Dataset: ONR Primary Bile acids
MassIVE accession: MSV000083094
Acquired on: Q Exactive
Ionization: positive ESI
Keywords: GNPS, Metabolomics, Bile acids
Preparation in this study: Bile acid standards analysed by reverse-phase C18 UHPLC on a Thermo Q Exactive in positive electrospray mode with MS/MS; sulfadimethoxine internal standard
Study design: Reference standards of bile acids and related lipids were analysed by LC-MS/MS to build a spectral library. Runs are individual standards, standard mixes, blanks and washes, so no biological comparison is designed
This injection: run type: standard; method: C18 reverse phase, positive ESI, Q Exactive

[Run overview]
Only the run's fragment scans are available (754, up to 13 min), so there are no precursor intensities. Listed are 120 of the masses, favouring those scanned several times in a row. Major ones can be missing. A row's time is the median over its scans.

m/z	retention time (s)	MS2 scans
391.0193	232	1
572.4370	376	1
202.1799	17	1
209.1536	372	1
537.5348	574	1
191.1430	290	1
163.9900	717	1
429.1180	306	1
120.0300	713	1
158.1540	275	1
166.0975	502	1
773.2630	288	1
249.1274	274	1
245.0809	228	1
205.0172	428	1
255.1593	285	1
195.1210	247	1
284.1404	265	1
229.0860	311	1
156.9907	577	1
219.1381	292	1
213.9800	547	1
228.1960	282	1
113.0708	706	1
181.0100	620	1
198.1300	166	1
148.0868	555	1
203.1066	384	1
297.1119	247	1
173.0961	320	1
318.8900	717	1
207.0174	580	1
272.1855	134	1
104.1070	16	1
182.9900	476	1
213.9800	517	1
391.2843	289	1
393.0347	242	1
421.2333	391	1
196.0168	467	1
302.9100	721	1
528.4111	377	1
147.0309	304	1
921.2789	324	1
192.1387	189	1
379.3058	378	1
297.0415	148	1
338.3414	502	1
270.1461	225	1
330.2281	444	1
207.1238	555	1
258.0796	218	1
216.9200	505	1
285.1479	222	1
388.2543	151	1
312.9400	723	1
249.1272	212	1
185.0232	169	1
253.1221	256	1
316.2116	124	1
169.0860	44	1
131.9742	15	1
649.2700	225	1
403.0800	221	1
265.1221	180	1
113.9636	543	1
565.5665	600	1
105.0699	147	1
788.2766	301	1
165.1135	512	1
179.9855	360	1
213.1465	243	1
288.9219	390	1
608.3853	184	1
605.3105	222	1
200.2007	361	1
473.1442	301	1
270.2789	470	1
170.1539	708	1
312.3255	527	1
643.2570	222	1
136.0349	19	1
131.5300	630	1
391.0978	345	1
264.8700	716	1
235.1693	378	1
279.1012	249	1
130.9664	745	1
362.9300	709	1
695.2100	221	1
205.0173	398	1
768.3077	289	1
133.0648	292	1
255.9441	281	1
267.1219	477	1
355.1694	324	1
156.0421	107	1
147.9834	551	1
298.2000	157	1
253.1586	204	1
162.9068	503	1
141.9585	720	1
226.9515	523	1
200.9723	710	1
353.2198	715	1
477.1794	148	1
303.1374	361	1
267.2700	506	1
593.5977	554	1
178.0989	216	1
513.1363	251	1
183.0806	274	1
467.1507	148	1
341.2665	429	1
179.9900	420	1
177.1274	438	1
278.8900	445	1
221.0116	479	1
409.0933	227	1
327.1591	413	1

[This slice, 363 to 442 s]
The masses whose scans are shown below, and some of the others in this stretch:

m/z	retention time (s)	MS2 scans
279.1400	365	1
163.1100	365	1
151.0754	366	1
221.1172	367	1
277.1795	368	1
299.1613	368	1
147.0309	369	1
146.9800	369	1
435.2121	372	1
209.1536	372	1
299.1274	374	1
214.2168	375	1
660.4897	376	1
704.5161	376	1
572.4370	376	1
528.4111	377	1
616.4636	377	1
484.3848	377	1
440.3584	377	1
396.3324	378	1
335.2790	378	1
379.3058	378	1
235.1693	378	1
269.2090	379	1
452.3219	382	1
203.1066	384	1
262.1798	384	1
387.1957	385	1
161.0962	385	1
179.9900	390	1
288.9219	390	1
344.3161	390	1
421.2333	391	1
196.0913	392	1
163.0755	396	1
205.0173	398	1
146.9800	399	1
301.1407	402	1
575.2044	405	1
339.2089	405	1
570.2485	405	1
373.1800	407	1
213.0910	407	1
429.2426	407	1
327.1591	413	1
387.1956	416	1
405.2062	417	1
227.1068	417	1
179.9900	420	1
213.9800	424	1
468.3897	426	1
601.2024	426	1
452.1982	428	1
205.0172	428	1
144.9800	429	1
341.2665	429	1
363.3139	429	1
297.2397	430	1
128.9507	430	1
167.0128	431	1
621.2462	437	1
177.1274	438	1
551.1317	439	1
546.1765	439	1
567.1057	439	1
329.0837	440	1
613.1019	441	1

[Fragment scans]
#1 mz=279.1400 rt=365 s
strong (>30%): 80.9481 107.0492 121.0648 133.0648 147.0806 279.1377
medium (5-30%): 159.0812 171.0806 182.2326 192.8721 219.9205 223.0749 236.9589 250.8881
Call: Low-mass fragments fit 121.0648 C8H9O+, 107.0492 C7H7O+. Formula: undetermined. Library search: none.

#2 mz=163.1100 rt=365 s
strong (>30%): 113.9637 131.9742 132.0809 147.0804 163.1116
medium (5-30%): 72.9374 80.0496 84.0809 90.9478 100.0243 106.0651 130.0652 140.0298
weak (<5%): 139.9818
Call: Low-mass fragments fit 132.0809 C9H10N+, 106.0651 C7H8N+, 84.0809 C5H10N+. Formula: undetermined. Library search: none.

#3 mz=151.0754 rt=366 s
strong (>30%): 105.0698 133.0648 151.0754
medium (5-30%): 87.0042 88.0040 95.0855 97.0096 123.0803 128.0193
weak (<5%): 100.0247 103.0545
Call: Ion C9H11O2+, likely [M+H]+ of C9H10O2; structure open.
Fragment ions:
95.0855 = C7H11+
105.0698 = C8H9+
123.0803 = C8H11O+
133.0648 = C9H9O+
151.0754 = C9H11O2+ (precursor)

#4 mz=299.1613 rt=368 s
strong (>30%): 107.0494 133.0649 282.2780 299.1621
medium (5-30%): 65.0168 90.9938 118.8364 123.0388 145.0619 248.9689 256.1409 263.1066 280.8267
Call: Ion formula probably C17H24NaO3+.
Fragment ions:
107.0494 = C7H7O+
133.0649 = C9H9O+
145.0619 = C8H10NaO+
299.1621 = C17H24NaO3+ (precursor)

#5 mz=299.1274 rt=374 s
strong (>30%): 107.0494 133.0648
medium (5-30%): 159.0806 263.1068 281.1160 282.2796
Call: [M+H]+, C18H18O4, O=C1OCC(Cc2cccc(O)c2)C1Cc1cccc(O)c1, Enterolactone [level 2]. Compound class: Lignans, neolignans and related compounds / Furanoid lignans.
Fragment ions:
107.0494 = C7H7O+
133.0648 = C9H9O+
159.0806 = C11H11O+
263.1068 = C18H15O2+

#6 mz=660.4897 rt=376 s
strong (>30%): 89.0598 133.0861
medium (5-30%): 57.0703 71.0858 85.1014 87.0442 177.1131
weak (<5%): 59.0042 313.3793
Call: Tentatively CCCCCCCCCCOCCOCCOCCOCCOCCOCCOCCOCCOCCOCCOCCO or a related isomer (C32H66O12, [M+NH4]+). Likely class: Organooxygen compounds.
Fragment ions:
57.0703 = C4H9+
71.0858 = C5H11+
85.1014 = C6H13+
87.0442 = C4H7O2+
89.0598 = C4H9O2+
133.0861 = C6H13O3+
177.1131 = C8H17O4+

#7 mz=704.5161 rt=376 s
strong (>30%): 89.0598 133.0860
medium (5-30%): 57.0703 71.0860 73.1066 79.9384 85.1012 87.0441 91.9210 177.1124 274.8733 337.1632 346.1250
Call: Tentatively CCCCCCCCCCOCCOCCOCCOCCOCCOCCOCCOCCOCCOCCOCCOCCO or a related isomer (C34H70O13, [M+NH4]+). Likely class: Organooxygen compounds.
Fragment ions:
57.0703 = C4H9+
71.0860 = C5H11+
85.1012 = C6H13+
87.0441 = C4H7O2+
89.0598 = C4H9O2+
133.0860 = C6H13O3+
177.1124 = C8H17O4+

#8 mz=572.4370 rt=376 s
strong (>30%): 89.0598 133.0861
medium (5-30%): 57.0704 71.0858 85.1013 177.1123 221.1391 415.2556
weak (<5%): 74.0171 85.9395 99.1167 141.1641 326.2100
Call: Tentatively CCCCCCCCCCOCCOCCOCCOCCOCCOCCOCCOCCOCCO or a related isomer (C28H58O10, [M+NH4]+). Likely class: Organooxygen compounds.
Fragment ions:
57.0704 = C4H9+
71.0858 = C5H11+
85.1013 = C6H13+
89.0598 = C4H9O2+
133.0861 = C6H13O3+
141.1641 = C10H21+
177.1123 = C8H17O4+
221.1391 = C10H21O5+
415.2556 = C18H39O10+

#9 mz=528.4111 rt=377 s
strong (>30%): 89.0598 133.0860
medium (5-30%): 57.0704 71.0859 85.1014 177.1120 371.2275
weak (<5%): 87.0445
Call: [M+NH4]+ of C26H54O9; probably CCCCCCCCCCOCCOCCOCCOCCOCCOCCOCCOCCO or a near isomer. Likely class: Organooxygen compounds.
Fragment ions:
57.0704 = C4H9+
71.0859 = C5H11+
85.1014 = C6H13+
87.0445 = C4H7O2+
89.0598 = C4H9O2+
133.0860 = C6H13O3+
177.1120 = C8H17O4+
371.2275 = C16H35O9+

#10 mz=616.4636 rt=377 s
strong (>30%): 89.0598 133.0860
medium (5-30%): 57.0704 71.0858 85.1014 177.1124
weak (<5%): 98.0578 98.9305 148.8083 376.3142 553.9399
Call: Ion C30H66NO11+, likely [M+NH4]+ of C30H62O11; structure open. Likely class: Organooxygen compounds.
Candidates for C30H62O11 [M+NH4]+, with the chance of each:
CCCCCCCCCCOCCOCCOCCOCCOCCOCCOCCOCCOCCOCCO 0.46
something else 0.54
Fragment ions:
57.0704 = C4H9+
71.0858 = C5H11+
85.1014 = C6H13+
89.0598 = C4H9O2+
133.0860 = C6H13O3+
177.1124 = C8H17O4+

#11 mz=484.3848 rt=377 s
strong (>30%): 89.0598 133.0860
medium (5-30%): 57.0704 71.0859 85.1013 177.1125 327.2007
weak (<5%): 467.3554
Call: Tentatively CCCCCCCCCCOCCOCCOCCOCCOCCOCCOCCO or a related isomer (C24H50O8, [M+NH4]+). Likely class: Organooxygen compounds.
Fragment ions:
57.0704 = C4H9+
71.0859 = C5H11+
85.1013 = C6H13+
89.0598 = C4H9O2+
133.0860 = C6H13O3+
177.1125 = C8H17O4+
327.2007 = C14H31O8+

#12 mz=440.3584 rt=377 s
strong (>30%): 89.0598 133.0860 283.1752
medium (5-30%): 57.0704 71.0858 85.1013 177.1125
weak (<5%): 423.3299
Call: Ion C22H50NO7+, likely [M+NH4]+ of C22H46O7; structure open. Likely class: Organooxygen compounds.
Candidates for C22H46O7 [M+NH4]+, with the chance of each:
CCCCCCCCCCOCCOCCOCCOCCOCCOCCO 0.45
CC(C)CCCCCCCOCCOCCOCCOCCOCCOCCO 0.06
something else 0.49
Fragment ions:
57.0704 = C4H9+
71.0858 = C5H11+
85.1013 = C6H13+
89.0598 = C4H9O2+
133.0860 = C6H13O3+
177.1125 = C8H17O4+
283.1752 = C12H27O7+

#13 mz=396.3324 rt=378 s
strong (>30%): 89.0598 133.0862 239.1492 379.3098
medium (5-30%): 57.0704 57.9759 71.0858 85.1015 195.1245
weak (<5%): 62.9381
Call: Tentatively 2-[2-[2-[2-(2-decoxyethoxy)ethoxy]ethoxy]ethoxy]ethanol, CCCCCCCCCCOCCOCCOCCOCCOCCO or a related isomer (C20H42O6, [M+NH4]+). Likely class: Organooxygen compounds.
Fragment ions:
57.0704 = C4H9+
71.0858 = C5H11+
85.1015 = C6H13+
89.0598 = C4H9O2+
133.0862 = C6H13O3+
239.1492 = C10H23O6+

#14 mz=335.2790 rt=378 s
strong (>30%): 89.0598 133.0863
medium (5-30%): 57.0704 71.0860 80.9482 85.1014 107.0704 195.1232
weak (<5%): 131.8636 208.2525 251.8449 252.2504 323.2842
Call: Tentatively 2-[2-[2-(2-decoxyethoxy)ethoxy]ethoxy]ethanol, CCCCCCCCCCOCCOCCOCCOCCO or a related isomer (C18H38O5, [M+H]+). Likely class: Organooxygen compounds.
Fragment ions:
57.0704 = C4H9+
71.0860 = C5H11+
85.1014 = C6H13+
107.0704 = C4H11O3+
195.1232 = C8H19O5+

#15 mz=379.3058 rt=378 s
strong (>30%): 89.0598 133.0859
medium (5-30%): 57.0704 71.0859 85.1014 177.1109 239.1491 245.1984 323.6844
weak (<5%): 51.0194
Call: Appears at about the same time as scan 13, and together they fit one molecule, C20H42O6, as [M+NH4]+ there and [M+H]+ here. The ion is then C20H43O6+.
Fragment ions:
57.0704 = C4H9+
71.0859 = C5H11+
85.1014 = C6H13+
89.0598 = C4H9O2+
133.0859 = C6H13O3+
239.1491 = C10H23O6+

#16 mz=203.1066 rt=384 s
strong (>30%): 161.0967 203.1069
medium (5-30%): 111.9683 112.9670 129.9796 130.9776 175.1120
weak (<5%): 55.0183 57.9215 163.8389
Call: Ion formula C13H15O2+; adduct and structure open. A better scan would help confirm this.
Fragment ions:
161.0967 = C11H13O+
175.1120 = C12H15O+
203.1069 = C13H15O2+ (precursor)

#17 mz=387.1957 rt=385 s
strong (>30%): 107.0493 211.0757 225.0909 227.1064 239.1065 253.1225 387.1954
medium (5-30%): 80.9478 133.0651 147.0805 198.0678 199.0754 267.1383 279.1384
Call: Ranked ion formulas (unconfirmed): C26H27O3+, score 0.89. If C26H27O3+: assigned product ions: 279.1384 C19H19O2+, 267.1383 C18H19O2+, 253.1225 C17H17O2+, 239.1065 C16H15O2+, 227.1064 C15H15O2+, 225.0909 C15H13O2+, 211.0757 C14H11O2+, 199.0754 C13H11O2+, 147.0805 C10H11O+, 133.0651 C9H9O+, 107.0493 C7H7O+. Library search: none.

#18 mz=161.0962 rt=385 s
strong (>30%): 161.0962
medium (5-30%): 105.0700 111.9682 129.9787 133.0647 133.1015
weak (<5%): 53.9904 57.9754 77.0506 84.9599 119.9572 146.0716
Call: Ion formula C11H13O+; adduct and structure open.
Fragment ions:
105.0700 = C8H9+
133.0647 = C9H9O+
133.1015 = C10H13+
161.0962 = C11H13O+ (precursor)

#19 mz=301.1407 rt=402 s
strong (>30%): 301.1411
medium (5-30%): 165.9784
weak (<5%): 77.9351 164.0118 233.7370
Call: Ion formula probably C16H22NaO4+.

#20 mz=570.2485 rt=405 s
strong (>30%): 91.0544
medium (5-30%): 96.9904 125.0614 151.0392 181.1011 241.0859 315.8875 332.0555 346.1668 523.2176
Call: Ion formula probably C34H36NO7+.
Fragment ions:
91.0544 = C7H7+
151.0392 = C8H7O3+
181.1011 = C14H13+
241.0859 = C15H13O3+
332.0555 = C19H10NO5+

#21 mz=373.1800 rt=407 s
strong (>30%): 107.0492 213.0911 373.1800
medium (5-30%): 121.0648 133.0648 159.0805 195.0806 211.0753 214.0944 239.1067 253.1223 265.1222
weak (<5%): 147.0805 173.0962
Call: Ion formula probably C25H25O3+.
Fragment ions:
107.0492 = C7H7O+
121.0648 = C8H9O+
133.0648 = C9H9O+
147.0805 = C10H11O+
159.0805 = C11H11O+
173.0962 = C12H13O+
195.0806 = C14H11O+
211.0753 = C14H11O2+
213.0911 = C14H13O2+
239.1067 = C16H15O2+
253.1223 = C17H17O2+
265.1222 = C18H17O2+
373.1800 = C25H25O3+ (precursor)

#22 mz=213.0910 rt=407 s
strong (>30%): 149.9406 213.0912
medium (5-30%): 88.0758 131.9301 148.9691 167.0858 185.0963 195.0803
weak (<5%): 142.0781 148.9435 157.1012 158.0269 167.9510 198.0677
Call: Ion formula probably C14H13O2+. The call may need more than this one scan.

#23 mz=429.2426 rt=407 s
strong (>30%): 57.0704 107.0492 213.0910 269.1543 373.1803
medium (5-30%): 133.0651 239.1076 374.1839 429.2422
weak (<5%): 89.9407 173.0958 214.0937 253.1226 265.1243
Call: Mass differences fit C4H8 to 373.1803. Ranked ion formulas (unconfirmed): C29H33O3+, score 0.70. If C29H33O3+: fragments: 373.1803 C25H25O3+, 269.1543 C18H21O2+, 253.1226 C17H17O2+, 239.1076 C16H15O2+, 213.0910 C14H13O2+, 173.0958 C12H13O+, 133.0651 C9H9O+, 107.0492 C7H7O+, 57.0704 C4H9+. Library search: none.

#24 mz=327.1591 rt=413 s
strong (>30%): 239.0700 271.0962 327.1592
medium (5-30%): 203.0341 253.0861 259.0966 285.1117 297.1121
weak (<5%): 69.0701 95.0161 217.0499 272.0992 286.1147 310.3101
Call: Ion C20H23O4+, likely [M+H]+ of C20H22O4; structure open. Likely class: Coumarins and derivatives.
Candidates for C20H22O4 [M+H]+, with the chance of each:
Dentatin, C=CC(C)(C)c1c2c(c(OC)c3ccc(=O)oc13)C=CC(C)(C)O2 0.40
C=CC(C)(C)c1c(OC)c2c(c3ccc(=O)oc13)OC(C)(C)C=C2 0.24
something else 0.36
Fragment ions:
69.0701 = C5H9+
203.0341 = C11H7O4+
217.0499 = C12H9O4+
239.0700 = C15H11O3+
253.0861 = C16H13O3+
259.0966 = C15H15O4+
271.0962 = C16H15O4+
285.1117 = C17H17O4+
297.1121 = C18H17O4+
327.1592 = C20H23O4+ (precursor)

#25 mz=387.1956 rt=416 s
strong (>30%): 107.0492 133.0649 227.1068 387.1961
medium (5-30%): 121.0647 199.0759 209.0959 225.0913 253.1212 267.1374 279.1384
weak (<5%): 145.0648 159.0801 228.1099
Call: Ranked ion formulas (unconfirmed): C26H27O3+, score 0.73. If C26H27O3+: peaks explained: 279.1384 C19H19O2+, 267.1374 C18H19O2+, 227.1068 C15H15O2+, 225.0913 C15H13O2+, 209.0959 C15H13O+, 199.0759 C13H11O2+, 133.0649 C9H9O+, 121.0647 C8H9O+, 107.0492 C7H7O+. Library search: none.

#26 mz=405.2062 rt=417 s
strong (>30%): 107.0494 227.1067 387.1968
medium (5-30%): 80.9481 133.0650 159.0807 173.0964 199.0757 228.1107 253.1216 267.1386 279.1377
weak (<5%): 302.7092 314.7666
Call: Level 4: C26H29O4+.
Fragment ions:
107.0494 = C7H7O+
133.0650 = C9H9O+
159.0807 = C11H11O+
173.0964 = C12H13O+
199.0757 = C13H11O2+
227.1067 = C15H15O2+
253.1216 = C17H17O2+
267.1386 = C18H19O2+
279.1377 = C19H19O2+
387.1968 = C26H27O3+

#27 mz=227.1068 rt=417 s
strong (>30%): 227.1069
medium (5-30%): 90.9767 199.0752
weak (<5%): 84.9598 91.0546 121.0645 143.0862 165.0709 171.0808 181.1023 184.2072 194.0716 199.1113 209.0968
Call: Ion formula C15H15O2+; adduct and structure open.
Fragment ions:
91.0546 = C7H7+
121.0645 = C8H9O+
143.0862 = C11H11+
171.0808 = C12H11O+
199.0752 = C13H11O2+
199.1113 = C14H15O+
209.0968 = C15H13O+
227.1069 = C15H15O2+ (precursor)

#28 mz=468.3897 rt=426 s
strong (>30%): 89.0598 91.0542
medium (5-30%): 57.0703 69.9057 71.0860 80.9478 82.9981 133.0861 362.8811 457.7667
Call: Ion C24H54NO7+, likely [M+NH4]+ of C24H50O7; structure open. Likely class: Organooxygen compounds. A better scan would help confirm this.
Candidates for C24H50O7 [M+NH4]+, with the chance of each:
Hexaethylene glycol monododecyl ether, CCCCCCCCCCCCOCCOCCOCCOCCOCCOCCO 0.45
something else 0.55
Fragment ions:
57.0703 = C4H9+
71.0860 = C5H11+
91.0542 = C7H7+

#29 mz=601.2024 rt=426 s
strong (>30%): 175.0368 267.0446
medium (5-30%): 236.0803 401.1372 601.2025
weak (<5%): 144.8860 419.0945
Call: Ranked ion formulas (unconfirmed): C32H34NaO10+, score 0.27. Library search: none.

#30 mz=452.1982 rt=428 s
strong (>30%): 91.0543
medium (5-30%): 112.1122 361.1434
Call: Low-mass fragments fit 112.1122 C7H14N+, 91.0543 C7H7+. Possible markers: 91.0543 (benzyl or tropylium). Formula: undetermined. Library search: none.

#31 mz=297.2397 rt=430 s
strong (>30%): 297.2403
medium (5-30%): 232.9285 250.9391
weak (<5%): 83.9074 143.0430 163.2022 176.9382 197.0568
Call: Reads as inorganic or metal-containing ion. A better scan would help confirm this.

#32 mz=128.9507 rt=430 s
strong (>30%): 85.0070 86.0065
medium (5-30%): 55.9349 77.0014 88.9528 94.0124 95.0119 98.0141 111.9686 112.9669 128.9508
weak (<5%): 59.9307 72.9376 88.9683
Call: Reads as inorganic or metal-containing ion.

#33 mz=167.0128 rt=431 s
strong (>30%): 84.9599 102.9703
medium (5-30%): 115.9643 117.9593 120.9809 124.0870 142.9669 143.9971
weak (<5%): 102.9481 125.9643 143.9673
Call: Reads as inorganic or metal-containing ion.

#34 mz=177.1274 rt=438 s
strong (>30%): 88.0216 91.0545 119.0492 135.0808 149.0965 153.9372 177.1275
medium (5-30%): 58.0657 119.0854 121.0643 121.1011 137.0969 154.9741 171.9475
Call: Ion formula C12H17O+; adduct and structure open.
Fragment ions:
91.0545 = C7H7+
119.0492 = C8H7O+
119.0854 = C9H11+
121.0643 = C8H9O+
121.1011 = C9H13+
135.0808 = C9H11O+
137.0969 = C9H13O+
149.0965 = C10H13O+
177.1275 = C12H17O+ (precursor)

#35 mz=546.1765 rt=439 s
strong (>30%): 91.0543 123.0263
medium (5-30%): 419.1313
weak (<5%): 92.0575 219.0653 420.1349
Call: Low-mass fragments fit 91.0543 C7H7+. Possible markers: 91.0543 (benzyl or tropylium). Formula: undetermined. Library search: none.

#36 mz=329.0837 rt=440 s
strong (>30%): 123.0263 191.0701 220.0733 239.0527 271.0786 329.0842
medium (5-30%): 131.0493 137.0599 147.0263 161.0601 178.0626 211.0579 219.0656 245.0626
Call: The ion is best explained as C18H17O4S+.
Fragment ions:
123.0263 = C7H7S+
131.0493 = C9H7O+
137.0599 = C8H9O2+
147.0263 = C9H7S+
161.0601 = C10H9O2+
178.0626 = C10H10O3+•
191.0701 = C11H11O3+
211.0579 = C14H11S+
219.0656 = C12H11O4+
220.0733 = C12H12O4+•
239.0527 = C15H11OS+
245.0626 = C14H13O2S+
271.0786 = C16H15O2S+
329.0842 = C18H17O4S+ (precursor)

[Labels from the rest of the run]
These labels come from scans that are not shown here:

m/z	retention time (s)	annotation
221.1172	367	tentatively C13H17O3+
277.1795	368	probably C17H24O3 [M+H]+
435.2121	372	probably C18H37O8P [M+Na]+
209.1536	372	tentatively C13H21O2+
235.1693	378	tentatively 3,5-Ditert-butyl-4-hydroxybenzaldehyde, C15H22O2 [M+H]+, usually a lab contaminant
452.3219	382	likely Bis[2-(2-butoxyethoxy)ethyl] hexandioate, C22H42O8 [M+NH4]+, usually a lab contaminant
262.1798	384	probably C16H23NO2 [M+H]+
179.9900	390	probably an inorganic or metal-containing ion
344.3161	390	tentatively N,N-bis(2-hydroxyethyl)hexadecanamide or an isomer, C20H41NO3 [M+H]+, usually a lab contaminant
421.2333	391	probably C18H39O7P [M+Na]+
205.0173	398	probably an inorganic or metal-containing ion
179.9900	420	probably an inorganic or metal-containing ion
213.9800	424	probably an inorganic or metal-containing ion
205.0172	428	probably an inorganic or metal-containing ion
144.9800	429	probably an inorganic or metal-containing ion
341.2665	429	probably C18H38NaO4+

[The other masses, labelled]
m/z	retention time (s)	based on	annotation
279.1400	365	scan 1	no label
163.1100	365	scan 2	no label
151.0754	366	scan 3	probably C9H10O2 [M+H]+
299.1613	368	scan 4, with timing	probably [M+Na]+ of the molecule that gives 277.1795 (C17H24O3)
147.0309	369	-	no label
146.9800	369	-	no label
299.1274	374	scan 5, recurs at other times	putatively Enterolactone, C18H18O4 [M+H]+ (perhaps background, or a peak's tail)
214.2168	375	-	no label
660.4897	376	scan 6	tentatively CCCCCCCCCCOCCOCCOCCOCCOCCOCCOCCOCCOCCOCCOCCO or an isomer, C32H66O12 [M+NH4]+, usually a lab contaminant
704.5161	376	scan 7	tentatively CCCCCCCCCCOCCOCCOCCOCCOCCOCCOCCOCCOCCOCCOCCOCCO or an isomer, C34H70O13 [M+NH4]+, usually a lab contaminant
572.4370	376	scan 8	tentatively CCCCCCCCCCOCCOCCOCCOCCOCCOCCOCCOCCOCCO or an isomer, C28H58O10 [M+NH4]+, usually a lab contaminant
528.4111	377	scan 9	likely CCCCCCCCCCOCCOCCOCCOCCOCCOCCOCCOCCO or an isomer, C26H54O9 [M+NH4]+, usually a lab contaminant
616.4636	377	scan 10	probably C30H62O11 [M+NH4]+, in a PEG-type series, so probably a contaminant
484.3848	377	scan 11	tentatively CCCCCCCCCCOCCOCCOCCOCCOCCOCCOCCO or an isomer, C24H50O8 [M+NH4]+, usually a lab contaminant
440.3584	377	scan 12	probably C22H46O7 [M+NH4]+, in a PEG-type series, so probably a contaminant
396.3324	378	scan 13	tentatively 2-[2-[2-[2-(2-decoxyethoxy)ethoxy]ethoxy]ethoxy]ethanol or an isomer, C20H42O6 [M+NH4]+, usually a lab contaminant
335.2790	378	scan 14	tentatively 2-[2-[2-(2-decoxyethoxy)ethoxy]ethoxy]ethanol or an isomer, C18H38O5 [M+H]+, usually a lab contaminant
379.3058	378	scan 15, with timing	probably [M+H]+ of the molecule that gives 396.3324 (C20H42O6), usually a lab contaminant
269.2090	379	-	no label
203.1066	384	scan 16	probably C13H15O2+
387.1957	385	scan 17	no label
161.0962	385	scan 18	C11H13O+
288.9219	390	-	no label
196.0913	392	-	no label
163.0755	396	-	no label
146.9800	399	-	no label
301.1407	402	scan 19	tentatively C16H22NaO4+
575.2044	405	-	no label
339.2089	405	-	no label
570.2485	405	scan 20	tentatively C34H36NO7+
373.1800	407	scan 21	tentatively C25H25O3+
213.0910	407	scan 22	tentatively C14H13O2+
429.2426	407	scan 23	no label
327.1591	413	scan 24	probably C20H22O4 [M+H]+
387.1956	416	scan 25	no label
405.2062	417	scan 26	C26H29O4+
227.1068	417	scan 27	C15H15O2+
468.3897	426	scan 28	probably C24H50O7 [M+NH4]+
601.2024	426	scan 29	no label
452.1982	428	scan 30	no label
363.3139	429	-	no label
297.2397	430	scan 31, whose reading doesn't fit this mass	no label
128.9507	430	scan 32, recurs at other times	probably an inorganic or metal-containing ion (perhaps background, or a peak's tail)
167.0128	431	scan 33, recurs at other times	probably an inorganic or metal-containing ion (perhaps background, or a peak's tail)
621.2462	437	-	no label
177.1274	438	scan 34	C12H17O+
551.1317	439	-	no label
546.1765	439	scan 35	no label
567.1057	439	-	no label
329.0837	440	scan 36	C18H17O4S+
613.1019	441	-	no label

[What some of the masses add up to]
- At 368 s, 2 masses probably come from one molecule, C17H24O3: 277.1795 [M+H]+ and 299.1613 [M+Na]+.
- At 378 s, 2 masses probably come from one molecule, tentatively 2-[2-[2-[2-(2-decoxyethoxy)ethoxy]ethoxy]ethoxy]ethanol or an isomer (C20H42O6), usually a lab contaminant: 396.3324 [M+NH4]+ and 379.3058 [M+H]+.